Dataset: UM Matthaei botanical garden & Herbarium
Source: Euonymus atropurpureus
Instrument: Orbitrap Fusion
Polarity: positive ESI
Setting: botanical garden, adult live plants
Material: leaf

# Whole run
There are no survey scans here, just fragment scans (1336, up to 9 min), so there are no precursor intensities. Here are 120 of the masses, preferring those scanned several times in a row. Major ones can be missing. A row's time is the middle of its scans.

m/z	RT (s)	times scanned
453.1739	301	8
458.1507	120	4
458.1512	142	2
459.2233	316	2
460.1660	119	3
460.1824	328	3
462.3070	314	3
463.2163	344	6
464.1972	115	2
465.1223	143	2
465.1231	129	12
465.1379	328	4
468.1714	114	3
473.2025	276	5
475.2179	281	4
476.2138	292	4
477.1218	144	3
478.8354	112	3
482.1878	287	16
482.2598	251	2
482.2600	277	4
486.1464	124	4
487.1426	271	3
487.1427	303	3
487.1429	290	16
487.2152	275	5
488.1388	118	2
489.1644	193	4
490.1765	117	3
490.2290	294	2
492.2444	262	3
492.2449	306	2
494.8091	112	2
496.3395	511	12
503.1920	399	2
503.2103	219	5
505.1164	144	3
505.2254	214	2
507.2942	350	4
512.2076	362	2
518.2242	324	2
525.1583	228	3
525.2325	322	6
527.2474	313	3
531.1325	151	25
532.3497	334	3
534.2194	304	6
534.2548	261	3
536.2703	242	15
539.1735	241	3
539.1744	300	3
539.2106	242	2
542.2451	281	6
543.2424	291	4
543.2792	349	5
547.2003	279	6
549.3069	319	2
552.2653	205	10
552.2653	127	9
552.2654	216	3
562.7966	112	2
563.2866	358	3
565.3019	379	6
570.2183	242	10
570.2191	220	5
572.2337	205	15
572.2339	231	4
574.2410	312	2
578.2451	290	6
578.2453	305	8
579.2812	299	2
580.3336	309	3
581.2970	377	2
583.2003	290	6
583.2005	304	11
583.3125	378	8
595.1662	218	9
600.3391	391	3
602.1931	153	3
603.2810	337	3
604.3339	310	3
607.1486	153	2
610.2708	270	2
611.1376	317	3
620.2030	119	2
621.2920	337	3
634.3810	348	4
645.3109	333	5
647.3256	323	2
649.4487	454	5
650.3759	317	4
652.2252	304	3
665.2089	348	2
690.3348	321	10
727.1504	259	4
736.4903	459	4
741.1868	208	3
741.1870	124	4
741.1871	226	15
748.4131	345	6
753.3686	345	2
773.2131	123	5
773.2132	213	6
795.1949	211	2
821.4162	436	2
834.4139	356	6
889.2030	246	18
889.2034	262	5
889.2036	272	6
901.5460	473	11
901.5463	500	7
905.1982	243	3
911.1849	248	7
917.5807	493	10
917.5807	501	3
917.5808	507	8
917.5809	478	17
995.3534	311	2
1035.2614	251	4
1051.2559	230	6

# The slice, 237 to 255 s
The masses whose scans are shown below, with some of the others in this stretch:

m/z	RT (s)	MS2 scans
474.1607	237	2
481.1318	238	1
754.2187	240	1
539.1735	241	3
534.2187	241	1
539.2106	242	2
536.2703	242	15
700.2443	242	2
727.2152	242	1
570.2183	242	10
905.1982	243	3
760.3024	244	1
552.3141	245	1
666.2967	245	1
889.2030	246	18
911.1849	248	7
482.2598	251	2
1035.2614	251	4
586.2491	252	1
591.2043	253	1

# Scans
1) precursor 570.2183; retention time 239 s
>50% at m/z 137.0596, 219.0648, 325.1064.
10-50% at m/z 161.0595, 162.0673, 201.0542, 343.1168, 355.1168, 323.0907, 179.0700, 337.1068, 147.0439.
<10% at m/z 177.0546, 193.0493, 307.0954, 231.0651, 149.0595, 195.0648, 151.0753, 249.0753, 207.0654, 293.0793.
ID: Likely formula C26H32O13 ([M+NH4]+, ion C26H36NO13+). Estimated probability 0.99.
Ranked candidates for C26H32O13 [M+NH4]+:
- COc1cc(C=CC(=O)O)ccc1OC(CO)C(O)c1ccc(OC2OC(CO)C(O)C(O)C2O)c(OC)c1 (0.08)
- COc1cc(C(OC2OC(CO)C(O)C(O)C2O)C(CO)Oc2ccc(C=CC(=O)O)cc2OC)ccc1O (in silico) (0.05)
- not listed (0.87)
Peaks:
- 343.1168 = C19H19O6+
- 307.0954 = C19H15O4+
- 249.0753 = C13H13O5+
- 231.0651 = C13H11O4+
- 219.0648 = C12H11O4+
- 207.0654 = C11H11O4+
- 201.0542 = C12H9O3+
- 195.0648 = C10H11O4+
- 193.0493 = C10H9O4+
- 179.0700 = C10H11O3+
- 177.0546 = C10H9O3+
- 162.0673 = C10H10O2+•
- 161.0595 = C10H9O2+
- 151.0753 = C9H11O2+
- 149.0595 = C9H9O2+
- 147.0439 = C9H7O2+
- 137.0596 = C8H9O2+

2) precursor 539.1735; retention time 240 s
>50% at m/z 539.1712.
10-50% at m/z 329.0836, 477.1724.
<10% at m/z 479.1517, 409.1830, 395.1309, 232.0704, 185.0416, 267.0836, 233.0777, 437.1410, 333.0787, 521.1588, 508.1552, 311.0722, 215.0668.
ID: Likely formula C23H32O13 ([M+Na]+, ion C23H32NaO13+). Estimated probability 0.97. Class: Saccharolipids.
Ranked candidates for C23H32O13 [M+Na]+:
- COc1cc(C=CCO)cc(OC)c1OC1OC(COC(=O)CC(C)(O)CC(=O)O)C(O)C(O)C1O (0.44)
- COC(=O)CCc1ccc(OC)cc1OC1OC(COC(=O)CC(C)(O)CC(=O)O)C(O)C(O)C1O (0.05)
- not listed (0.51)
Peaks:
- 539.1712 = C23H32NaO13+ (precursor)
- 479.1517 = C21H28NaO11+ (C2H4O2 lost)
- 477.1724 = C22H30NaO10+ (CH2O3 lost)
- 437.1410 = C19H26NaO10+ (C4H6O3 lost)
- 409.1830 = C19H30NaO8+ (C4H2O5 lost)
- 395.1309 = C17H24NaO9+ (C6H8O4 lost)
- 333.0787 = C11H18NaO10+
- 329.0836 = C12H18NaO9+
- 267.0836 = C11H16NaO6+
- 233.0777 = C11H14NaO4+
- 232.0704 = C11H13NaO4+•
- 185.0416 = C6H10NaO5+

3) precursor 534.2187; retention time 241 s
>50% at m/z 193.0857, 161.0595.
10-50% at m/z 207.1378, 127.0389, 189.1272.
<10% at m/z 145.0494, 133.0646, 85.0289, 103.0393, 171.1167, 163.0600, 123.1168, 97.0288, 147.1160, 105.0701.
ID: Elutes with scan 2, and together they fit one molecule, C23H32O13, as [M+Na]+ there and [M+NH4]+ here. Tentatively COc1cc(C=CCOC(=O)CC(C)(O)CC(=O)O)cc(OC)c1OC1OC(CO)C(O)C(O)C1O or a related isomer (C23H32O13, [M+NH4]+). Estimated probability 0.52.
Ranked candidates for C23H32O13 [M+NH4]+:
- COc1cc(C=CCOC(=O)CC(C)(O)CC(=O)O)cc(OC)c1OC1OC(CO)C(O)C(O)C1O (0.15)
- COc1cc(C=CCO)cc(OC)c1OC1OC(COC(=O)CC(C)(O)CC(=O)O)C(O)C(O)C1O (0.06)
- not listed (0.79)
Peaks:
- 207.1378 = C13H19O2+
- 193.0857 = C11H13O3+
- 189.1272 = C13H17O+
- 161.0595 = C10H9O2+
- 145.0494 = C6H9O4+
- 133.0646 = C9H9O+
- 127.0389 = C6H7O3+
- 103.0393 = C4H7O3+
- 85.0289 = C4H5O2+

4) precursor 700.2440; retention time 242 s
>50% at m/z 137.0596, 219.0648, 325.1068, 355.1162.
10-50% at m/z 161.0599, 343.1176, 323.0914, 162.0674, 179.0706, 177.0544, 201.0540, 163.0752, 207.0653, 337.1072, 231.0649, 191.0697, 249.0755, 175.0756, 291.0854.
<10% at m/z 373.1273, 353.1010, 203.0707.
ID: Likely formula C31H38O17 ([M+NH4]+, ion C31H42NO17+). Estimated probability 0.99.
Peaks:
- 373.1273 = C20H21O7+
- 355.1162 = C20H19O6+
- 353.1010 = C20H17O6+
- 343.1176 = C19H19O6+
- 337.1072 = C20H17O5+
- 325.1068 = C19H17O5+
- 323.0914 = C19H15O5+
- 291.0854 = C15H15O6+
- 249.0755 = C13H13O5+
- 231.0649 = C13H11O4+
- 219.0648 = C12H11O4+
- 207.0653 = C11H11O4+
- 203.0707 = C12H11O3+
- 201.0540 = C12H9O3+
- 191.0697 = C11H11O3+
- 179.0706 = C10H11O3+
- 177.0544 = C10H9O3+
- 175.0756 = C11H11O2+
- 163.0752 = C10H11O2+
- 162.0674 = C10H10O2+•
- 161.0599 = C10H9O2+
- 137.0596 = C8H9O2+

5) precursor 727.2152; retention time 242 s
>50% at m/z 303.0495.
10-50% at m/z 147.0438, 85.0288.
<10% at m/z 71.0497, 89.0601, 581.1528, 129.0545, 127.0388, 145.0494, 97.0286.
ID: By mass alone: 89.0601 C4H9O2+, 85.0288 C4H5O2+, 71.0497 C4H7O+.

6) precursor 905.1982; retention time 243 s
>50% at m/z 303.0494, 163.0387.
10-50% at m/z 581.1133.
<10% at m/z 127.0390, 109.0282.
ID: Best ion formula, uncertain: C40H41O24+. Estimated probability 0.71.
Peaks:
- 581.1133 = C25H25O16+
- 303.0494 = C15H11O7+
- 163.0387 = C9H7O3+

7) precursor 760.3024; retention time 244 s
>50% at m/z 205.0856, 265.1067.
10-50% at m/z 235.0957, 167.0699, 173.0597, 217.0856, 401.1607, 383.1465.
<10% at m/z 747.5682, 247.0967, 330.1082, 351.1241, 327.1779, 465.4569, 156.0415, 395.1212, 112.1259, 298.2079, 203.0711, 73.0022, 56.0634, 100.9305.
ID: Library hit: Eleutheroside E; C34H46O18; [M+NH4]+; COc1cc(C2OCC3C(c4cc(OC)c(OC5OC(CO)C(O)C(O)C5O)c(OC)c4)OCC23)cc(OC)c1OC1OC(CO)C(O)C(O)C1O. Isomers are not excluded. Compound class: Lignans, neolignans and related compounds / Lignan glycosides.
Peaks:
- 401.1607 = C22H25O7+
- 265.1067 = C14H17O5+
- 247.0967 = C14H15O4+
- 235.0957 = C13H15O4+
- 217.0856 = C13H13O3+
- 205.0856 = C12H13O3+
- 173.0597 = C11H9O2+
- 167.0699 = C9H11O3+

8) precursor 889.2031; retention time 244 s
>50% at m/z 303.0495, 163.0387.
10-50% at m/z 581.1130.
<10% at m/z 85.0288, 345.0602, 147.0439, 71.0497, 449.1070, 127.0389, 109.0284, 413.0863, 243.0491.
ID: Tentatively CC1OC(Oc2c(-c3ccc(O)c(O)c3)oc3cc(OC4OC(COC(=O)C(CC(=O)O)OC(=O)C=Cc5ccc(O)c(O)c5)C(O)C(O)C4O)cc(O)c3c2=O)C(O)C(O)C1O or a related isomer (C40H40O23, [M+H]+). Estimated probability 0.51.
Peaks:
- 581.1130 = C25H25O16+
- 345.0602 = C17H13O8+
- 303.0495 = C15H11O7+
- 163.0387 = C9H7O3+
- 85.0288 = C4H5O2+

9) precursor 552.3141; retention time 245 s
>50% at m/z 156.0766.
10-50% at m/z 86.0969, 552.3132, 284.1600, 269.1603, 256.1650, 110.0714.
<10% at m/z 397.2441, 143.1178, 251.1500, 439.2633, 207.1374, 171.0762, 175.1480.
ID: Likely formula C25H41N7O7 ([M+H]+, ion C25H42N7O7+). Estimated probability 0.98. Class: Polypeptides.
Peaks:
- 552.3132 = C25H42N7O7+ (precursor)
- 397.2441 = C19H33N4O5+ (C6H9N3O2 lost)
- 284.1600 = C13H22N3O4+
- 256.1650 = C12H22N3O3+
- 156.0766 = C6H10N3O2+
- 143.1178 = C7H15N2O+
- 110.0714 = C5H8N3+
- 86.0969 = C5H12N+

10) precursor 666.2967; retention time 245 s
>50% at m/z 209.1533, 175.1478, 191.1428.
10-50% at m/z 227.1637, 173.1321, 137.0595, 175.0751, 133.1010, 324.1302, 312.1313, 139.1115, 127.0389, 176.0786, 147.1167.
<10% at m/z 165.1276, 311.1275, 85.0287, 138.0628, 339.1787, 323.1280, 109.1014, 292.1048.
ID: Best ion formula, uncertain: C29H48NO16+. Estimated probability 0.83.
Peaks:
- 324.1302 = C12H22NO9+
- 323.1280 = C20H19O4+
- 311.1275 = C19H19O4+
- 227.1637 = C13H23O3+
- 209.1533 = C13H21O2+
- 191.1428 = C13H19O+
- 175.1478 = C13H19+
- 175.0751 = C11H11O2+
- 173.1321 = C13H17+
- 165.1276 = C11H17O+
- 147.1167 = C11H15+
- 139.1115 = C9H15O+
- 137.0595 = C8H9O2+
- 133.1010 = C10H13+
- 127.0389 = C6H7O3+
- 109.1014 = C8H13+
- 85.0287 = C4H5O2+

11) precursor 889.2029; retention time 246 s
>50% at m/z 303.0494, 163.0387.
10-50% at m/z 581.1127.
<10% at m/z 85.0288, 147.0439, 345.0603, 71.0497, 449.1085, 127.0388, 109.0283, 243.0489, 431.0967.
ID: Tentatively CC1OC(Oc2c(-c3ccc(O)c(O)c3)oc3cc(OC4OC(COC(=O)C(CC(=O)O)OC(=O)C=Cc5ccc(O)c(O)c5)C(O)C(O)C4O)cc(O)c3c2=O)C(O)C(O)C1O or a related isomer (C40H40O23, [M+H]+). Estimated probability 0.51.
Peaks:
- 581.1127 = C25H25O16+
- 303.0494 = C15H11O7+
- 163.0387 = C9H7O3+
- 147.0439 = C9H7O2+
- 85.0288 = C4H5O2+

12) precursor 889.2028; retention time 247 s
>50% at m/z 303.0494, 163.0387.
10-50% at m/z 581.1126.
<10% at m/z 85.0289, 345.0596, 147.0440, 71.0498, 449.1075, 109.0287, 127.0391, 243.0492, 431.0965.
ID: Tentatively CC1OC(Oc2c(-c3ccc(O)c(O)c3)oc3cc(OC4OC(COC(=O)C(CC(=O)O)OC(=O)C=Cc5ccc(O)c(O)c5)C(O)C(O)C4O)cc(O)c3c2=O)C(O)C(O)C1O or a related isomer (C40H40O23, [M+H]+). Estimated probability 0.51.
Peaks:
- 581.1126 = C25H25O16+
- 345.0596 = C17H13O8+
- 303.0494 = C15H11O7+
- 163.0387 = C9H7O3+
- 147.0440 = C9H7O2+
- 85.0289 = C4H5O2+

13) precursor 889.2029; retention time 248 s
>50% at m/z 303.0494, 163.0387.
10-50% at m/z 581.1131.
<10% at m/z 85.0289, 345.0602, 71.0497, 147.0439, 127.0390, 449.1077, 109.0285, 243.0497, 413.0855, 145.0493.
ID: Tentatively CC1OC(Oc2c(-c3ccc(O)c(O)c3)oc3cc(OC4OC(COC(=O)C(CC(=O)O)OC(=O)C=Cc5ccc(O)c(O)c5)C(O)C(O)C4O)cc(O)c3c2=O)C(O)C(O)C1O or a related isomer (C40H40O23, [M+H]+). Estimated probability 0.51.
Peaks:
- 581.1131 = C25H25O16+
- 345.0602 = C17H13O8+
- 303.0494 = C15H11O7+
- 163.0387 = C9H7O3+
- 85.0289 = C4H5O2+
- 71.0497 = C4H7O+

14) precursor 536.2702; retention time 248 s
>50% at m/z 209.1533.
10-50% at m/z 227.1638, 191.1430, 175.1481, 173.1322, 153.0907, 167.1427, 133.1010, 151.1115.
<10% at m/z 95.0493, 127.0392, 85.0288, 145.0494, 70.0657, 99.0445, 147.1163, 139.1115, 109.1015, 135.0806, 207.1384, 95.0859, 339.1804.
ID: Likely formula C24H38O12 ([M+NH4]+, ion C24H42NO12+). Estimated probability 0.99.
Peaks:
- 227.1638 = C13H23O3+
- 209.1533 = C13H21O2+
- 191.1430 = C13H19O+
- 175.1481 = C13H19+
- 173.1322 = C13H17+
- 167.1427 = C11H19O+
- 153.0907 = C9H13O2+
- 151.1115 = C10H15O+
- 145.0494 = C6H9O4+
- 133.1010 = C10H13+
- 127.0392 = C6H7O3+
- 99.0445 = C5H7O2+
- 95.0493 = C6H7O+
- 85.0288 = C4H5O2+

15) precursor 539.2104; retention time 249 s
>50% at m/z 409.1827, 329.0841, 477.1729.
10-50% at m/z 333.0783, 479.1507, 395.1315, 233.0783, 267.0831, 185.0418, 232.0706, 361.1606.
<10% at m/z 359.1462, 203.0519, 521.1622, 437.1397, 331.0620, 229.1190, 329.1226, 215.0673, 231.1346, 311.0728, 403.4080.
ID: Likely formula C24H36O12 ([M+Na]+, ion C24H36NaO12+). Estimated probability 0.91.
Peaks:
- 479.1507 = C21H28NaO11+ (C3H8O lost)
- 477.1729 = C22H30NaO10+ (C2H6O2 lost)
- 409.1827 = C19H30NaO8+ (C5H6O4 lost)
- 395.1315 = C17H24NaO9+ (C7H12O3 lost)
- 359.1462 = C18H24NaO6+ (C6H12O6 lost)
- 333.0783 = C11H18NaO10+
- 329.0841 = C12H18NaO9+
- 267.0831 = C11H16NaO6+
- 233.0783 = C11H14NaO4+
- 232.0706 = C11H13NaO4+•
- 229.1190 = C13H18NaO2+
- 203.0519 = C6H12NaO6+
- 185.0418 = C6H10NaO5+

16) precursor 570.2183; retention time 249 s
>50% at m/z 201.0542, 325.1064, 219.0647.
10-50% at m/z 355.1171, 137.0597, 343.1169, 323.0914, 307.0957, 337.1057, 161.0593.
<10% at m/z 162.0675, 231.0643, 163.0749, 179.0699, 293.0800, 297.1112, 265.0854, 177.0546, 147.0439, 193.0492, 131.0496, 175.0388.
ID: Likely formula C26H32O13 ([M+NH4]+, ion C26H36NO13+). Estimated probability 0.99.
Ranked candidates for C26H32O13 [M+NH4]+:
- COc1cc(C=CC(=O)O)ccc1OC(CO)C(O)c1ccc(OC2OC(CO)C(O)C(O)C2O)c(OC)c1 (0.08)
- COc1cc(C(OC2OC(CO)C(O)C(O)C2O)C(CO)Oc2ccc(C=CC(=O)O)cc2OC)ccc1O (in silico) (0.05)
- not listed (0.87)
Peaks:
- 343.1169 = C19H19O6+
- 307.0957 = C19H15O4+
- 297.1112 = C18H17O4+
- 293.0800 = C18H13O4+
- 265.0854 = C17H13O3+
- 231.0643 = C13H11O4+
- 219.0647 = C12H11O4+
- 201.0542 = C12H9O3+
- 179.0699 = C10H11O3+
- 177.0546 = C10H9O3+
- 163.0749 = C10H11O2+
- 161.0593 = C10H9O2+
- 137.0597 = C8H9O2+

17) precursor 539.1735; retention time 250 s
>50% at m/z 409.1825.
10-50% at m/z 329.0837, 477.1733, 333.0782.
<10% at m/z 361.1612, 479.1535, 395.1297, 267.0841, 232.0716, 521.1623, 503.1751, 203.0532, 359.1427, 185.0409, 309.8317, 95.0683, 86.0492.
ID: Comes out with scan 3, and the two masses fit one molecule, C23H32O13, as [M+NH4]+ there and [M+Na]+ here. From this scan alone: Tentatively COc1cc(C=CCO)cc(OC)c1OC1OC(COC(=O)CC(C)(O)CC(=O)O)C(O)C(O)C1O or a related isomer (C23H32O13, [M+Na]+). Estimated probability 0.52. Class: Saccharolipids.
Ranked candidates for C23H32O13 [M+Na]+:
- COc1cc(C=CCO)cc(OC)c1OC1OC(COC(=O)CC(C)(O)CC(=O)O)C(O)C(O)C1O (0.40)
- COC(=O)CCc1ccc(OC)cc1OC1OC(COC(=O)CC(C)(O)CC(=O)O)C(O)C(O)C1O (0.15)
- not listed (0.45)
Peaks:
- 521.1623 = C23H30NaO12+ (H2O lost)
- 479.1535 = C21H28NaO11+ (C2H4O2 lost)
- 477.1733 = C22H30NaO10+ (CH2O3 lost)
- 409.1825 = C19H30NaO8+ (C4H2O5 lost)
- 395.1297 = C17H24NaO9+ (C6H8O4 lost)
- 361.1612 = C18H26NaO6+ (C5H6O7 lost)
- 333.0782 = C11H18NaO10+
- 329.0837 = C12H18NaO9+
- 267.0841 = C11H16NaO6+
- 203.0532 = C6H12NaO6+

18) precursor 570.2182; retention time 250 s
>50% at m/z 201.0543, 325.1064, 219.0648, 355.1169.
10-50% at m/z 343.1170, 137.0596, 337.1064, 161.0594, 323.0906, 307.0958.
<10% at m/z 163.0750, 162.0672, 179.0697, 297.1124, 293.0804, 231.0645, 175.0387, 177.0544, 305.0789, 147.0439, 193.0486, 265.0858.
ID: Likely formula C26H32O13 ([M+NH4]+, ion C26H36NO13+). Estimated probability 0.99.
Ranked candidates for C26H32O13 [M+NH4]+:
- COc1cc(C=CC(=O)O)ccc1OC(CO)C(O)c1ccc(OC2OC(CO)C(O)C(O)C2O)c(OC)c1 (0.08)
- COc1cc(C(OC2OC(CO)C(O)C(O)C2O)C(CO)Oc2ccc(C=CC(=O)O)cc2OC)ccc1O (in silico) (0.05)
- not listed (0.87)
Peaks:
- 343.1170 = C19H19O6+
- 307.0958 = C19H15O4+
- 297.1124 = C18H17O4+
- 293.0804 = C18H13O4+
- 231.0645 = C13H11O4+
- 219.0648 = C12H11O4+
- 201.0543 = C12H9O3+
- 179.0697 = C10H11O3+
- 177.0544 = C10H9O3+
- 175.0387 = C10H7O3+
- 163.0750 = C10H11O2+
- 161.0594 = C10H9O2+
- 137.0596 = C8H9O2+

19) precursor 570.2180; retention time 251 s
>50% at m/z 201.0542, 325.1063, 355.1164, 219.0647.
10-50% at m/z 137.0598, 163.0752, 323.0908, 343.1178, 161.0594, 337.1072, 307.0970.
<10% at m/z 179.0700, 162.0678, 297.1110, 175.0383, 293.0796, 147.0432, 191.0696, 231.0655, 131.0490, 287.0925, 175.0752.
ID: Likely formula C26H32O13 ([M+NH4]+, ion C26H36NO13+). Estimated probability 0.98.
Ranked candidates for C26H32O13 [M+NH4]+:
- COc1cc(C=CC(=O)O)ccc1OC(CO)C(O)c1ccc(OC2OC(CO)C(O)C(O)C2O)c(OC)c1 (0.08)
- COc1cc(C(OC2OC(CO)C(O)C(O)C2O)C(CO)Oc2ccc(C=CC(=O)O)cc2OC)ccc1O (in silico) (0.05)
- not listed (0.87)
Peaks:
- 343.1178 = C19H19O6+
- 307.0970 = C19H15O4+
- 297.1110 = C18H17O4+
- 287.0925 = C16H15O5+
- 231.0655 = C13H11O4+
- 219.0647 = C12H11O4+
- 201.0542 = C12H9O3+
- 191.0696 = C11H11O3+
- 179.0700 = C10H11O3+
- 175.0752 = C11H11O2+
- 175.0383 = C10H7O3+
- 163.0752 = C10H11O2+
- 161.0594 = C10H9O2+
- 137.0598 = C8H9O2+
- 131.0490 = C9H7O+

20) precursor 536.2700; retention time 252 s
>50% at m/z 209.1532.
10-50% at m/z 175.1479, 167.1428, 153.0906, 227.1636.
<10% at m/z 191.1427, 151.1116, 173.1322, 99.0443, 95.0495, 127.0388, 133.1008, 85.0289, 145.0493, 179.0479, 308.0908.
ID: Likely formula C24H38O12 ([M+NH4]+, ion C24H42NO12+). Estimated probability 0.98.
Peaks:
- 227.1636 = C13H23O3+
- 209.1532 = C13H21O2+
- 191.1427 = C13H19O+
- 175.1479 = C13H19+
- 173.1322 = C13H17+
- 167.1428 = C11H19O+
- 153.0906 = C9H13O2+
- 151.1116 = C10H15O+
- 133.1008 = C10H13+
- 127.0388 = C6H7O3+
- 99.0443 = C5H7O2+
- 95.0495 = C6H7O+
- 85.0289 = C4H5O2+

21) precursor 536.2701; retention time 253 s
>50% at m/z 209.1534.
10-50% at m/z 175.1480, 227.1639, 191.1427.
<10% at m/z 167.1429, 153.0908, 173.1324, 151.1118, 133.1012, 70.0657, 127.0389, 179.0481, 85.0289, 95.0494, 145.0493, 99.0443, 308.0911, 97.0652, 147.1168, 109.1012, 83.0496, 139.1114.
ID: Likely formula C24H38O12 ([M+NH4]+, ion C24H42NO12+). Estimated probability 0.99.
Peaks:
- 227.1639 = C13H23O3+
- 209.1534 = C13H21O2+
- 191.1427 = C13H19O+
- 175.1480 = C13H19+
- 173.1324 = C13H17+
- 167.1429 = C11H19O+
- 153.0908 = C9H13O2+
- 151.1118 = C10H15O+
- 133.1012 = C10H13+
- 127.0389 = C6H7O3+
- 95.0494 = C6H7O+
- 85.0289 = C4H5O2+

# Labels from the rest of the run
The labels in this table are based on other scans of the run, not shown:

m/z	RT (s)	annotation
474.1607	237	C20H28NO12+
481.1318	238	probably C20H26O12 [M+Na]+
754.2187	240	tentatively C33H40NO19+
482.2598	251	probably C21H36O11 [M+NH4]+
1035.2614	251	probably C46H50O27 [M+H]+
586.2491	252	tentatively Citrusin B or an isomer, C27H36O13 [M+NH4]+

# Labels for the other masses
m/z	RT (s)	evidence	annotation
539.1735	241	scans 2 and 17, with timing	tentatively COc1cc(C=CCO)cc(OC)c1OC1OC(COC(=O)CC(C)(O)CC(=O)O)C(O)C(O)C1O or an isomer, C23H32O13 [M+Na]+, though it may just be [M+Na]+ of the molecule that gives 534.2187 (C23H32O13)
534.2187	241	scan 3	tentatively COc1cc(C=CCOC(=O)CC(C)(O)CC(=O)O)cc(OC)c1OC1OC(CO)C(O)C(O)C1O or an isomer, C23H32O13 [M+NH4]+
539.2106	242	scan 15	probably C24H36O12 [M+Na]+
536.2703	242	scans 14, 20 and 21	probably C24H38O12 [M+NH4]+
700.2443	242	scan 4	probably C31H38O17 [M+NH4]+
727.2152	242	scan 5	unlabelled
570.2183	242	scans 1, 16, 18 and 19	probably C26H32O13 [M+NH4]+
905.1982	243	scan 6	tentatively C40H41O24+
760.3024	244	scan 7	putatively Eleutheroside E or an isomer, C34H46O18 [M+NH4]+
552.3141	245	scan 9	probably C25H41N7O7 [M+H]+
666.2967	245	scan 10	tentatively C29H48NO16+
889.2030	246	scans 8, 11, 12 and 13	tentatively CC1OC(Oc2c(-c3ccc(O)c(O)c3)oc3cc(OC4OC(COC(=O)C(CC(=O)O)OC(=O)C=Cc5ccc(O)c(O)c5)C(O)C(O)C4O)cc(O)c3c2=O)C(O)C(O)C1O or an isomer, C40H40O23 [M+H]+
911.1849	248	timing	probably [M+Na]+ of the molecule that gives 889.2030 (C40H40O23)
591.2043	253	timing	probably [M+Na]+ of the molecule that gives 586.2491 (tentatively Citrusin B or an isomer)

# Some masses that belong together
- At 246 s, 2 masses probably come from one molecule, tentatively CC1OC(Oc2c(-c3ccc(O)c(O)c3)oc3cc(OC4OC(COC(=O)C(CC(=O)O)OC(=O)C=Cc5ccc(O)c(O)c5)C(O)C(O)C4O)cc(O)c3c2=O)C(O)C(O)C1O or an isomer (C40H40O23): 889.2030 [M+H]+ and 911.1849 [M+Na]+.
- At 252 s, 2 masses probably come from one molecule, tentatively Citrusin B or an isomer (C27H36O13): 586.2491 [M+NH4]+ and 591.2043 [M+Na]+.